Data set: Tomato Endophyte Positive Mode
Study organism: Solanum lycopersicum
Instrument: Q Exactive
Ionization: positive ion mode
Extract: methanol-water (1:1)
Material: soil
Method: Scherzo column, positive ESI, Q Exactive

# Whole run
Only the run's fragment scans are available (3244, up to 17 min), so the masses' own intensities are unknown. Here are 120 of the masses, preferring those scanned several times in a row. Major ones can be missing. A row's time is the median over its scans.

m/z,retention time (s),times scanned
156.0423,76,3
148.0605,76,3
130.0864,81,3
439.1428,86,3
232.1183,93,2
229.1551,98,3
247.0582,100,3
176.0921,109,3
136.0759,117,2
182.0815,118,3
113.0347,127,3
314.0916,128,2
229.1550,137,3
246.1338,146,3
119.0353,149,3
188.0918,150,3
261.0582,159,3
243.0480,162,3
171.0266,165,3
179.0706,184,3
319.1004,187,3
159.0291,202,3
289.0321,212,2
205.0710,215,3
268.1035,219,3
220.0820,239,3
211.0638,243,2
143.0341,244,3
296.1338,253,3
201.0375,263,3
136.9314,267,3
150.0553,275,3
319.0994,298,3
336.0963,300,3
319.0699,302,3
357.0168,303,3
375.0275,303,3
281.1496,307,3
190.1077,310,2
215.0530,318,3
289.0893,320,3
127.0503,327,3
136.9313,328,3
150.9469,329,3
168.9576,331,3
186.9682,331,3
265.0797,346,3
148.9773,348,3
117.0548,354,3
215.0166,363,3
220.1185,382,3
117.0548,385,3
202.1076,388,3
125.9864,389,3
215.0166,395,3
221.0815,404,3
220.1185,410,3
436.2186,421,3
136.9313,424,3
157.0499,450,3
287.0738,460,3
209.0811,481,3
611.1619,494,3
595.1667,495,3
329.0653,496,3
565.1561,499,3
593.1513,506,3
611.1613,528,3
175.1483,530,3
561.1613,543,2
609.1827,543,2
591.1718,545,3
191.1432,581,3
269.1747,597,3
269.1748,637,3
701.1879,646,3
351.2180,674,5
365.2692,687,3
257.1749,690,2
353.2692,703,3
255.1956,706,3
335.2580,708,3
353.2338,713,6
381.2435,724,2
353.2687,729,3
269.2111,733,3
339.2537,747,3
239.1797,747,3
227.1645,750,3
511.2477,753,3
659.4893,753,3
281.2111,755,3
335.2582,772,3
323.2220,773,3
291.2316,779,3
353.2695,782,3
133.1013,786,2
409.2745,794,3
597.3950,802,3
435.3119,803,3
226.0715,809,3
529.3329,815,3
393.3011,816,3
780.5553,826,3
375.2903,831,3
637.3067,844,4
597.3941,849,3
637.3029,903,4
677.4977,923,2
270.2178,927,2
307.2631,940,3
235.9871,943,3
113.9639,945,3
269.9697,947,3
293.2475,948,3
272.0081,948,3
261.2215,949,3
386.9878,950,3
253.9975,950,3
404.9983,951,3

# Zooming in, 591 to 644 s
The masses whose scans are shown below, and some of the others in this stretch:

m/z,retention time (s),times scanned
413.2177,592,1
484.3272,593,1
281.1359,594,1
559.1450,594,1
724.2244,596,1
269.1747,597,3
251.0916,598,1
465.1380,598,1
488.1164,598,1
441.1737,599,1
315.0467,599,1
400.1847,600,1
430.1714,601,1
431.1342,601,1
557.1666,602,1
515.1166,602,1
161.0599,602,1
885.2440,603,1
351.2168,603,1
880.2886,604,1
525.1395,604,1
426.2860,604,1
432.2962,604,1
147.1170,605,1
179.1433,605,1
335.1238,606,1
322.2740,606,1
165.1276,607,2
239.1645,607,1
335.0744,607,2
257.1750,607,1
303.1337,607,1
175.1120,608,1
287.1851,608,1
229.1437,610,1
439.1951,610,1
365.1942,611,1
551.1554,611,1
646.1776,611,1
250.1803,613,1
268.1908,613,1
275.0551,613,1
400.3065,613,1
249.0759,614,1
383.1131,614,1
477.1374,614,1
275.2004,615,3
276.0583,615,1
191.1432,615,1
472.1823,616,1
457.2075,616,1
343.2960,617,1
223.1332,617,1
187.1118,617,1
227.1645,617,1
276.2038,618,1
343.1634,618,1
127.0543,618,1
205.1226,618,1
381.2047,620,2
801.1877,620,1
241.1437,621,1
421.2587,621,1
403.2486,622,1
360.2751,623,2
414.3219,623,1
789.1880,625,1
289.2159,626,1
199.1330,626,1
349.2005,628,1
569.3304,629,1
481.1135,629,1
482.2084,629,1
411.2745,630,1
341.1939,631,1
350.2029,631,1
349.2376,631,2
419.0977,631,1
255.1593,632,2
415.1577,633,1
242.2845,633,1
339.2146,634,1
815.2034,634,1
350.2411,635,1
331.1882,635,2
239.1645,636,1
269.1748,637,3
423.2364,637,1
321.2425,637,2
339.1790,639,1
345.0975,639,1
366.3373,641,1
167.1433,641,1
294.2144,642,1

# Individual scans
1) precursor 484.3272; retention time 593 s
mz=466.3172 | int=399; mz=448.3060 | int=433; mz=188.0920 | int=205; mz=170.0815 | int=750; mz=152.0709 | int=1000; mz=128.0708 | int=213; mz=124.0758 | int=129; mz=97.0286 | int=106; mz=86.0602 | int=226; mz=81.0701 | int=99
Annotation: Ion C26H46NO7+, likely [M+H]+ of C26H45NO7; structure open.
Possible structures for C26H45NO7 [M+H]+ (probability): 0.44 CCC=CCC=CCC=CCCCCCCCC(=O)N(CCO)C1C(O)OC(CO)C(O)C1O | 0.15 CCC=CCC=CCC=CCCCCCCCC(=O)N(CCO)C(C=O)C(O)C(O)C(O)CO | 0.41 other

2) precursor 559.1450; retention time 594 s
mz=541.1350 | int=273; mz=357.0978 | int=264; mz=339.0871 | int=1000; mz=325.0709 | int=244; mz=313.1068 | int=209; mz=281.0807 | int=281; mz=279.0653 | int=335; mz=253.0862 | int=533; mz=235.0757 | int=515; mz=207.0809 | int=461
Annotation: Ion C27H27O13+, likely [M+H]+ of C27H26O13; structure open.

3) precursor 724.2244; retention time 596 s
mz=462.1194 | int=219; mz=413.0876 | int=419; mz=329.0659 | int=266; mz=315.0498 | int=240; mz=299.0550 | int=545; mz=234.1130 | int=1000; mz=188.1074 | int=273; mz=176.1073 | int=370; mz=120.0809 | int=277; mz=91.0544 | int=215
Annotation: Low-mass fragments fit 120.0809 C8H10N+, 91.0544 C7H7+. Often a marker: 120.0809 (phenylalanine immonium), 91.0544 (benzyl or tropylium); isomers are possible. Tentative formulas, best first: C36H38NO15+ 0.53.

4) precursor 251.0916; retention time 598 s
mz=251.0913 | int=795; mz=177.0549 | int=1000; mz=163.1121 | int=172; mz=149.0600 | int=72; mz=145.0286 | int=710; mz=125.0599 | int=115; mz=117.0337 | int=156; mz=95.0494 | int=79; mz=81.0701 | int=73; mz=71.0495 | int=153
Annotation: Level 4: C13H14O5 | [M+H]+.

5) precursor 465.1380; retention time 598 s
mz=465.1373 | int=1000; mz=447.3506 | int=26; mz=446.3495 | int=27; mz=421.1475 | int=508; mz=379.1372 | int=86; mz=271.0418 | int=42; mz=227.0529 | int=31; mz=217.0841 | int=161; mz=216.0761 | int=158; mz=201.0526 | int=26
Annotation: Ion C20H26NaO11+, likely [M+Na]+ of C20H26O11; structure open.
Possible structures for C20H26O11 [M+Na]+ (probability): 0.18 CC=Cc1cc(OC)c(OC2OC(COC(=O)CC(=O)O)C(O)C(O)C2O)c(OC)c1 (in silico) | 0.82 other

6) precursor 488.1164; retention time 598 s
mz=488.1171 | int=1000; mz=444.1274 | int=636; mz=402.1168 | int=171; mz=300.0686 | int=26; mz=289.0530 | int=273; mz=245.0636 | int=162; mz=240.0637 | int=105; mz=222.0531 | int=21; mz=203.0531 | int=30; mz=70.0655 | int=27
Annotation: Ion C21H23NNaO11+, likely [M+Na]+ of C21H23NO11; structure open.

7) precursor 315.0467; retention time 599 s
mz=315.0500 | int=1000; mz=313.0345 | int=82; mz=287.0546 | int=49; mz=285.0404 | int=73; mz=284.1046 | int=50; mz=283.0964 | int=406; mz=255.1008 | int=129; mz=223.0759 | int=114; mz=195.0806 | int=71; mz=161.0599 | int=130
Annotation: No confident match or formula.

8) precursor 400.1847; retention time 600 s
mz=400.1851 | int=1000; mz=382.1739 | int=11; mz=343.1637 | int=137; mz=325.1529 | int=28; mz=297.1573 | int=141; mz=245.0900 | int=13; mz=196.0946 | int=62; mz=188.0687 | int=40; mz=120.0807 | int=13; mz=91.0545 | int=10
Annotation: Losses from the precursor: C2H5NO2 to 325.1529. Best ion formula, uncertain: C19H27N3NaO5+.
Possible structures for C19H27N3O5 [M+Na]+ (probability): 0.07 CC(=O)NC(CC(C)C)C(=O)NC(Cc1ccccc1)C(=O)NCC(=O)O | 0.04 CC(C)CC(=O)NC(Cc1ccccc1)C(=O)NC(C)C(=O)NCC(=O)O (in silico) | 0.89 other

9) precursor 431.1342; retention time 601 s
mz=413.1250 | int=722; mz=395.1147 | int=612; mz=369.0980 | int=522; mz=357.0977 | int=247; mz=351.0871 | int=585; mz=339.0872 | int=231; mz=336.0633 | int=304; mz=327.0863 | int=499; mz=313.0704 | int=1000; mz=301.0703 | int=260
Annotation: Ion formula C22H23O9+; adduct and structure open. Class: Flavonoids.

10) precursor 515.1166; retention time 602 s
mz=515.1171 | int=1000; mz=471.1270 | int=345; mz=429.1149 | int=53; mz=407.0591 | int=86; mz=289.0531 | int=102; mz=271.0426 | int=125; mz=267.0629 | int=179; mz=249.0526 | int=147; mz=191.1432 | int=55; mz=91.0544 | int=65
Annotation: Ion C23H24NaO12+, likely [M+Na]+ of C23H24O12; structure open.
Possible structures for C23H24O12 [M+Na]+ (probability): 0.16 O=C(O)CC(=O)OCC1OC(Oc2cccc(O)c2C(=O)OCc2ccccc2)C(O)C(O)C1O (in silico) | 0.84 other

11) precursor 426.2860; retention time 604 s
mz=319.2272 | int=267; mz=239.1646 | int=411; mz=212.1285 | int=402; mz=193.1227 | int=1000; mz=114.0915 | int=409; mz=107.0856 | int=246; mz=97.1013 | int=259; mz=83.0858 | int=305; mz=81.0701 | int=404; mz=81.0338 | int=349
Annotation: Ion formula C23H40NO6+; adduct and structure open.

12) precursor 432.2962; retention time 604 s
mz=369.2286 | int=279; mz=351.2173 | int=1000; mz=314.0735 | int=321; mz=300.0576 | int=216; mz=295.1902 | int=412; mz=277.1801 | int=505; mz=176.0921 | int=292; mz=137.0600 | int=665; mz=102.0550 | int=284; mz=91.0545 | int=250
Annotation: Low-mass fragments fit 102.0550 C4H8NO2+, 91.0545 C7H7+. Often a marker: 91.0545 (benzyl or tropylium); isomers are possible. Tentative formulas, best first: C22H42NO7+ 0.12.

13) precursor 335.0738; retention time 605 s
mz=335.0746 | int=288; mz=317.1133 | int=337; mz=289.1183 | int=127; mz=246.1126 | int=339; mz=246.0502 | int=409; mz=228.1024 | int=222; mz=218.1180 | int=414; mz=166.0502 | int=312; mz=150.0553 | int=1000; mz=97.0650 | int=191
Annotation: Low-mass fragments fit 97.0650 C6H9O+.

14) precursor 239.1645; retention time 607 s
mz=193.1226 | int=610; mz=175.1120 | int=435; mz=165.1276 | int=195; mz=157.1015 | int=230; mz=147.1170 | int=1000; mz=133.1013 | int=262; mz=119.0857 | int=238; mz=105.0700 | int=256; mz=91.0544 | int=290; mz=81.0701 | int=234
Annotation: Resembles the [M+H]+ spectrum of Methyl jasmonate (CCC=CCC1C(=O)CCC1CC(=O)OC, m/z 225.1485); the precursor differs by +CH2. Likely C14H22O3, observed as [M+H]+. The scaffold is a hypothesis.

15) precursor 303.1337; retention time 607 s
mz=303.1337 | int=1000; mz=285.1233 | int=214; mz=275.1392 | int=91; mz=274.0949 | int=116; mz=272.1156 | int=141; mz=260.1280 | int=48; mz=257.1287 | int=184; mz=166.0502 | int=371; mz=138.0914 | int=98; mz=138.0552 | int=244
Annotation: Ion C16H19N2O4+, likely [M+H]+ of C16H18N2O4; structure open.

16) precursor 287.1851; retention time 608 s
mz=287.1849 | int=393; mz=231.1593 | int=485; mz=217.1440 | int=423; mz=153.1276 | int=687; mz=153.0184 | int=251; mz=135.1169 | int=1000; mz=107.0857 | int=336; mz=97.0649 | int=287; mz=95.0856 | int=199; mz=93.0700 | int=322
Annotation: Ion formula C15H27O5+; adduct and structure open.

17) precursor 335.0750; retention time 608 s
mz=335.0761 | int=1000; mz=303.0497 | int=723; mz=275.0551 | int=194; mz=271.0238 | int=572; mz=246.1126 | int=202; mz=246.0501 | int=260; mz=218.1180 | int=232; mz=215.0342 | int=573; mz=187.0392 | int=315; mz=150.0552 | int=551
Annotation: Losses from the precursor: CH4O to 303.0497, C2H4O2 to 275.0551. Ion C16H15O8+, likely [M+H]+ of C16H14O8; structure open.

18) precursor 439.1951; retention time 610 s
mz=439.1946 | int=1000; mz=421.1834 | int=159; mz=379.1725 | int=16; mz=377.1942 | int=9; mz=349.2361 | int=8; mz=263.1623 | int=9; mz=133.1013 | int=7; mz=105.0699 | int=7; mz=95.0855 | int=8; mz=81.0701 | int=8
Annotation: Ion C20H32NaO9+, likely [M+Na]+ of C20H32O9; structure open.

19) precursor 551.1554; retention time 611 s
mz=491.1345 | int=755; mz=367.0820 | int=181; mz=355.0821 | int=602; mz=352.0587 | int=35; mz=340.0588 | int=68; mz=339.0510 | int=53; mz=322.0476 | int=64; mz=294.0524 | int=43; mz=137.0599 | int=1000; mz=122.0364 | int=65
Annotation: Ion C29H27O11+, likely [M+H]+ of C29H26O11; structure open.

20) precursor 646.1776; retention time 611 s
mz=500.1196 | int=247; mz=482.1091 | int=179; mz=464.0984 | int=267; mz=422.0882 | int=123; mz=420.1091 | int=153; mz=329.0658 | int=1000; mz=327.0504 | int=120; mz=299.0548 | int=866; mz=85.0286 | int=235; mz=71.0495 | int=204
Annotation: Losses from the precursor: C6H10O4 to 500.1196. Ion C30H32NO15+, likely [M+H]+ of C30H31NO15; structure open.

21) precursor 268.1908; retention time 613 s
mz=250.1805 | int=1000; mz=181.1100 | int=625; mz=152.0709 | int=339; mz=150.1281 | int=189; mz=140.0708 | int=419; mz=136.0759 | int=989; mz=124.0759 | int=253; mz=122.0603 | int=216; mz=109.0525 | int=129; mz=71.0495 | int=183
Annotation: Ion C15H26NO3+, likely [M+H]+ of C15H25NO3; structure open.

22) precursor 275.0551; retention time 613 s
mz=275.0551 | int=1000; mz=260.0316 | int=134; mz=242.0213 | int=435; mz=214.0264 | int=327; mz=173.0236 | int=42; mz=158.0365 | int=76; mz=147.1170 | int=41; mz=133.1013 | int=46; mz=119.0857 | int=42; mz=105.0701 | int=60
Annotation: Ion C14H11O6+, likely [M+H]+ of C14H10O6; structure open.

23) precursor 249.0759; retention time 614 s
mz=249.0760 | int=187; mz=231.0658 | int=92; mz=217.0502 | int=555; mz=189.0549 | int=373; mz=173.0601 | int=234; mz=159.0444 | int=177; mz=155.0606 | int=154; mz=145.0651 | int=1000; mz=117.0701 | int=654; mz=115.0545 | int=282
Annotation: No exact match. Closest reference: 4,8-dihydroxy-7-(hydroxymethyl)-6-methoxy-3,4-dihydro-2H-naphthalen-1-one, COc1cc2c(c(O)c1CO)C(=O)CCC2O ([M+H-H2O]+ 221.0808), shifted by +27.9949 (+CO). Ion formula C13H13O5+. The scaffold is a hypothesis.

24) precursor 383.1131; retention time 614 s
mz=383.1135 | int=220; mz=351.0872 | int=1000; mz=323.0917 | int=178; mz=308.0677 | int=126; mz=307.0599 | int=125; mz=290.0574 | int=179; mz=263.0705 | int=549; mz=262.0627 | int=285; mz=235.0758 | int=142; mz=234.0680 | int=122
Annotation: Ion formula C21H19O7+; adduct and structure open.

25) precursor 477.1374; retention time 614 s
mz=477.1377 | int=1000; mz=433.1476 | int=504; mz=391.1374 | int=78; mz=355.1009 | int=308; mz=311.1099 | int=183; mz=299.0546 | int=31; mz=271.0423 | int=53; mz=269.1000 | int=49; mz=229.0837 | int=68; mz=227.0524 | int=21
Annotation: Ion C21H26NaO11+, likely [M+Na]+ of C21H26O11; structure open.
Possible structures for C21H26O11 [M+Na]+ (probability): 0.15 CC(=CCOC(=O)c1ccccc1)COC1OC(COC(=O)CC(=O)O)C(O)C(O)C1O (in silico) | 0.85 other

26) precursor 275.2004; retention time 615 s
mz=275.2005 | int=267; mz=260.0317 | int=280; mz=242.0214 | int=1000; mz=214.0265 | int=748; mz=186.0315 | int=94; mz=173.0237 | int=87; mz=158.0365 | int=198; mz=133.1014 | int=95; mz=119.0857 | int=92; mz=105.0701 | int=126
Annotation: Ion formula C18H27O2+; adduct and structure open.

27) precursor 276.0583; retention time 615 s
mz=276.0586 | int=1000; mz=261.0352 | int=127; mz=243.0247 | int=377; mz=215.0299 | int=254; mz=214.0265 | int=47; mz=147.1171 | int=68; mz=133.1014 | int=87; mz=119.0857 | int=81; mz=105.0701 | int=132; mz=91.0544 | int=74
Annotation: Best ion formula, uncertain: C14H11O6+. The selected precursor is its M+1 isotope peak.

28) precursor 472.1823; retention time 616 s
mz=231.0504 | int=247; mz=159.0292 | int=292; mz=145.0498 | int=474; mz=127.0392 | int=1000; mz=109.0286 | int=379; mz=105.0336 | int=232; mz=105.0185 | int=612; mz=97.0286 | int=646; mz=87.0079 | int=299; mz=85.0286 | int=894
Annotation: Comes out with scan 25, and the two masses fit one molecule, C21H26O11, as [M+Na]+ there and [M+NH4]+ here. So this ion is probably C21H30NO11+.

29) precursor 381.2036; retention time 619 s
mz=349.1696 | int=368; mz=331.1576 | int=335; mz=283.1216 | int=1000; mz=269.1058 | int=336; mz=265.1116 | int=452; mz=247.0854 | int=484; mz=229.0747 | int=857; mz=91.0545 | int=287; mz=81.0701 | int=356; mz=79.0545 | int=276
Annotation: Low-mass fragments fit 91.0545 C7H7+, 81.0701 C6H9+, 79.0545 C6H7+. Often a marker: 91.0545 (benzyl or tropylium); isomers are possible.

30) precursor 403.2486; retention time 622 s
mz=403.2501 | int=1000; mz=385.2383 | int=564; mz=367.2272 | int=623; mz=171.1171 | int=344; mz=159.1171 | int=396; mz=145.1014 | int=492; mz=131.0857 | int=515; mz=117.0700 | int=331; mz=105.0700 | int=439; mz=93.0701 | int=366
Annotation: Ion formula C24H35O5+; adduct and structure open.

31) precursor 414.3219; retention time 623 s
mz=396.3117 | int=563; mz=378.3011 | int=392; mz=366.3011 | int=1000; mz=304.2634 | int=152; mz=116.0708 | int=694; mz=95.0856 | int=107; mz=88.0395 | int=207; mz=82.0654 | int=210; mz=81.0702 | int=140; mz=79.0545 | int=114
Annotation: Ion C23H44NO5+, likely [M+H]+ of C23H43NO5; structure open.

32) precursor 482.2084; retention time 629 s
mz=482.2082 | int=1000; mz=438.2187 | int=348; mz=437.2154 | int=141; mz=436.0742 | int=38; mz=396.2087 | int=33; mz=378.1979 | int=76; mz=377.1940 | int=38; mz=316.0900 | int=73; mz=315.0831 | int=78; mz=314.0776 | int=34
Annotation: Losses from the precursor: CO2 to 438.2187. Best ion formula, uncertain: C22H34NaO10+. The selected precursor is its M+1 isotope peak.

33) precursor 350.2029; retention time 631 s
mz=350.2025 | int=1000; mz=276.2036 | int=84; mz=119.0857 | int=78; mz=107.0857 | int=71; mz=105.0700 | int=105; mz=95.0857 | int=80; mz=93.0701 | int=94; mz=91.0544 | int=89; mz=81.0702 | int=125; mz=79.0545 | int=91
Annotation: Losses from the precursor: C2H2O3 to 276.2036. Best ion formula, uncertain: C18H30NaO5+. The selected precursor is its M+1 isotope peak.

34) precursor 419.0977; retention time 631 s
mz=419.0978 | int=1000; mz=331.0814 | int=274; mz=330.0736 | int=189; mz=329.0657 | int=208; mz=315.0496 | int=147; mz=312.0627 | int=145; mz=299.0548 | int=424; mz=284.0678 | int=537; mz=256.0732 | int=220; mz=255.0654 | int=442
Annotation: Ion formula C20H19O10+; adduct and structure open.

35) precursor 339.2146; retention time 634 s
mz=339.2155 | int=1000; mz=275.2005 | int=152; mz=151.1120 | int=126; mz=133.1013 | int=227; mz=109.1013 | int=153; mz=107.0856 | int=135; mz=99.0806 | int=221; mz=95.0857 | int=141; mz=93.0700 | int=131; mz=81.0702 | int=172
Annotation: Low-mass fragments fit 133.1013 C10H13+, 109.1013 C8H13+, 99.0806 C6H11O+, 95.0857 C7H11+, 81.0702 C6H9+.

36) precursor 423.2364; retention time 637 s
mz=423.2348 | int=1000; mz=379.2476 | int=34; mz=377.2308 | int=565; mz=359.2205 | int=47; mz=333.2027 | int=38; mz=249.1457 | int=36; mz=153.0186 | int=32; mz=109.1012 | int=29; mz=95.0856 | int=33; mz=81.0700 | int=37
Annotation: Losses from the precursor: CH2O2 to 377.2308. Best ion formula, uncertain: C21H36NaO7+.

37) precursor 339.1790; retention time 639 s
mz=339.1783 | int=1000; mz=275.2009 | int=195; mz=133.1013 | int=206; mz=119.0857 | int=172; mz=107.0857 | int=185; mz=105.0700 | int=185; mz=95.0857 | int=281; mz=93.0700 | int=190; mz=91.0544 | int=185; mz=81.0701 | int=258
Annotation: Best ion formula, uncertain: C16H28NaO6+. This ion alone may not settle the call.

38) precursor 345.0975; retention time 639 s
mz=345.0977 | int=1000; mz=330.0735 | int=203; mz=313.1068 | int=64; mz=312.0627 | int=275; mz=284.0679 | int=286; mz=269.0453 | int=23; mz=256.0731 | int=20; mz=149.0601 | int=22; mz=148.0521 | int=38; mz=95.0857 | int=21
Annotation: [M+H]+ of C18H16O7; a weak lead is Cirsilineol, COc1cc(-c2cc(=O)c3c(O)c(OC)c(OC)cc3o2)ccc1O or something close to it.
Possible structures for C18H16O7 [M+H]+ (probability): 0.11 Cirsilineol, COc1cc(-c2cc(=O)c3c(O)c(OC)c(OC)cc3o2)ccc1O | 0.11 Eupatorin, COc1ccc(-c2cc(=O)c3c(O)c(OC)c(OC)cc3o2)cc1O | 0.78 other

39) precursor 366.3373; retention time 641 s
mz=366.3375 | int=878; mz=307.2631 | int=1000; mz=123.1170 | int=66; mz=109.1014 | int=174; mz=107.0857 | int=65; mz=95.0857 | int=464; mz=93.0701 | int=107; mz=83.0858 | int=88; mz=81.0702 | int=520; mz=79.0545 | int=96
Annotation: Losses from the precursor: C3H9N to 307.2631. A weak lead: FA 18:2 ester of choline, C23H44NO2, [M]+.

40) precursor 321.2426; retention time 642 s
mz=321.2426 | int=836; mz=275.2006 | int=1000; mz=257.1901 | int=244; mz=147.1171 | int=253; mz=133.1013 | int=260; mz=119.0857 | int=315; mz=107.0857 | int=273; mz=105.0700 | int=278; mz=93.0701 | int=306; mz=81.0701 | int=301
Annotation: Losses from the precursor: C2H6O to 275.2006. A weak lead: FA 18:4;O ethyl ester, C20H32O3, [M+H]+.

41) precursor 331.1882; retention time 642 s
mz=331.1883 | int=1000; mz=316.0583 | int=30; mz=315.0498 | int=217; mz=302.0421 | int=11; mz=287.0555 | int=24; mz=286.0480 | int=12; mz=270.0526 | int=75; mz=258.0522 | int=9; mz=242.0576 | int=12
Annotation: Best ion formula, uncertain: C18H28NaO4+. A better scan would help confirm this.

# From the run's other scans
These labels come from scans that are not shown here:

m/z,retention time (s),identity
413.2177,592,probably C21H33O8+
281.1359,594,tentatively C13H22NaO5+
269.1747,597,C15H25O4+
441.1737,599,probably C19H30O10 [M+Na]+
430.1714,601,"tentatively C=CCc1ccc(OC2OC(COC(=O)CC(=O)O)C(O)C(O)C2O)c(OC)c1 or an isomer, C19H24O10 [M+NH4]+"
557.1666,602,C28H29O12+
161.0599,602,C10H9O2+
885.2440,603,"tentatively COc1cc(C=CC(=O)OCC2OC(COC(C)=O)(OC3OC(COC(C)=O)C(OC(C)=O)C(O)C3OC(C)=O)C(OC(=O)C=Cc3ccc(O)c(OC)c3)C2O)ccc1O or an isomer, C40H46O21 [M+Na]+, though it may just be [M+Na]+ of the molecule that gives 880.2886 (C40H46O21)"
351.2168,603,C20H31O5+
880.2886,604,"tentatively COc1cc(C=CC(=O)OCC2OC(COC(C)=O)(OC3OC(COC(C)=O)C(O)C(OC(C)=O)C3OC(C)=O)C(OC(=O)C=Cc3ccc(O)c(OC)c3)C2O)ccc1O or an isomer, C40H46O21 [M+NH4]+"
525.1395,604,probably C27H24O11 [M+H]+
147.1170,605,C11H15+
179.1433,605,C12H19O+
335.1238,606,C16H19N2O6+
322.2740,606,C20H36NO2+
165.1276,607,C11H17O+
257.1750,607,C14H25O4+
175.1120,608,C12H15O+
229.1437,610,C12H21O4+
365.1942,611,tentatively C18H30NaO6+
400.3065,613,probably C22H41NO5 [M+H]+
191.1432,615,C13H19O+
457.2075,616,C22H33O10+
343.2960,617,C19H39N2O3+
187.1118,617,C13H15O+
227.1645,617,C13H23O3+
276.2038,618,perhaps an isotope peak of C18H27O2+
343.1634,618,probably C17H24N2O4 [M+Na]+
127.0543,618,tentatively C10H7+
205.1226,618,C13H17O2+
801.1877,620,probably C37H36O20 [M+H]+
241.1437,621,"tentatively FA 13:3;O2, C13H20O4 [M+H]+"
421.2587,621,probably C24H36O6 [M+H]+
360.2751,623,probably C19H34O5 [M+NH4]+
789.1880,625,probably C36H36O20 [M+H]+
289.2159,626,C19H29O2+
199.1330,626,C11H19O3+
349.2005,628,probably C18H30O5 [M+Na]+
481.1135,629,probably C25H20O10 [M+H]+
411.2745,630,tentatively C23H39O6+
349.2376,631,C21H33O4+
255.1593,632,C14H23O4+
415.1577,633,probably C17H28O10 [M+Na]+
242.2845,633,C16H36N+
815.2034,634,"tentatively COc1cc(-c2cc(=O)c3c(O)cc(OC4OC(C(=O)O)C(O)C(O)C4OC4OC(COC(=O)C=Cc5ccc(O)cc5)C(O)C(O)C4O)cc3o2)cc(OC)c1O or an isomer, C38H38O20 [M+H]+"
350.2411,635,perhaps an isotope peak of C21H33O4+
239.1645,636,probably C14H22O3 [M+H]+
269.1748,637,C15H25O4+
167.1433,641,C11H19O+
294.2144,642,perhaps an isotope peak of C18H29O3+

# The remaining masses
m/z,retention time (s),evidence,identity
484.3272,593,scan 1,probably C26H45NO7 [M+H]+
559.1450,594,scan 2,probably C27H26O13 [M+H]+
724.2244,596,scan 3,unlabelled
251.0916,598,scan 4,probably C13H14O5 [M+H]+
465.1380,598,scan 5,probably C20H26O11 [M+Na]+
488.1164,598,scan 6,probably C21H23NO11 [M+Na]+
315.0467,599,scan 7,unlabelled
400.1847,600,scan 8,tentatively C19H27N3NaO5+
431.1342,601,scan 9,C22H23O9+
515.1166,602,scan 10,probably C23H24O12 [M+Na]+
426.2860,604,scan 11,C23H40NO6+
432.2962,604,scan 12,unlabelled
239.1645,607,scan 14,probably C14H22O3 [M+H]+
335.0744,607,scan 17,probably C16H14O8 [M+H]+
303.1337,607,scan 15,probably C16H18N2O4 [M+H]+
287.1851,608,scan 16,C15H27O5+
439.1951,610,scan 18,probably C20H32O9 [M+Na]+
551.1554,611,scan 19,probably C29H26O11 [M+H]+
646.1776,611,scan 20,probably C30H31NO15 [M+H]+
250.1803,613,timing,probably [M+H-H2O]+ of the molecule that gives 268.1908 (C15H25NO3)
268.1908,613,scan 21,probably C15H25NO3 [M+H]+
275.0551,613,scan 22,probably C14H10O6 [M+H]+
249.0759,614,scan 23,C13H13O5+
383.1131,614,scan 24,C21H19O7+
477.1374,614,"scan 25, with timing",probably [M+Na]+ of the molecule that gives 472.1823 (C21H26O11)
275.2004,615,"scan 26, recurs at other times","probably C18H27O2+ (perhaps background, or a peak's tail)"
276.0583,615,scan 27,perhaps an isotope peak of C14H11O6+
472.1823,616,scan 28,probably C21H26O11 [M+NH4]+
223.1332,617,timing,probably [M+H-H2O]+ of the molecule that gives 241.1437 (tentatively FA 13:3;O2)
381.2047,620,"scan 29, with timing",probably [M+K]+ of the molecule that gives 360.2751 (C19H34O5)
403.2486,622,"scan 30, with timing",probably [M+H-H2O]+ of the molecule that gives 421.2587 (C24H36O6)
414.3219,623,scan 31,probably C23H43NO5 [M+H]+
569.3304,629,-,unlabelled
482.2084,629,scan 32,perhaps an isotope peak of C22H34NaO10+
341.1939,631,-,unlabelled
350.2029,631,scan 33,perhaps an isotope peak of C18H30NaO5+
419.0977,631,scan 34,C20H19O10+
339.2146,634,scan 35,unlabelled
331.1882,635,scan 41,tentatively C18H28NaO4+
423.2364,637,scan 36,tentatively C21H36NaO7+
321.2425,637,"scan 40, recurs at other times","tentatively FA 18:4;O ethyl ester, C20H32O3 [M+H]+ (perhaps background, or a peak's tail)"
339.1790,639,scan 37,tentatively C16H28NaO6+
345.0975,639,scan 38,"tentatively Cirsilineol or an isomer, C18H16O7 [M+H]+"
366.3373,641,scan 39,"tentatively FA 18:2 ester of choline, C23H44NO2 [M]+"

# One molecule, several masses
- At 613 s, 2 masses probably come from one molecule, C15H25NO3: 268.1908 [M+H]+ and 250.1803 [M+H-H2O]+.
- At 616 s, 2 masses probably come from one molecule, C21H26O11: 472.1823 [M+NH4]+ and 477.1374 [M+Na]+.
- At 621 s, 2 masses probably come from one molecule, tentatively FA 13:3;O2 (C13H20O4): 241.1437 [M+H]+ and 223.1332 [M+H-H2O]+.
- At 621 s, 2 masses probably come from one molecule, C24H36O6: 421.2587 [M+H]+ and 403.2486 [M+H-H2O]+.
- At 623 s, 2 masses probably come from one molecule, C19H34O5: 360.2751 [M+NH4]+ and 381.2047 [M+K]+.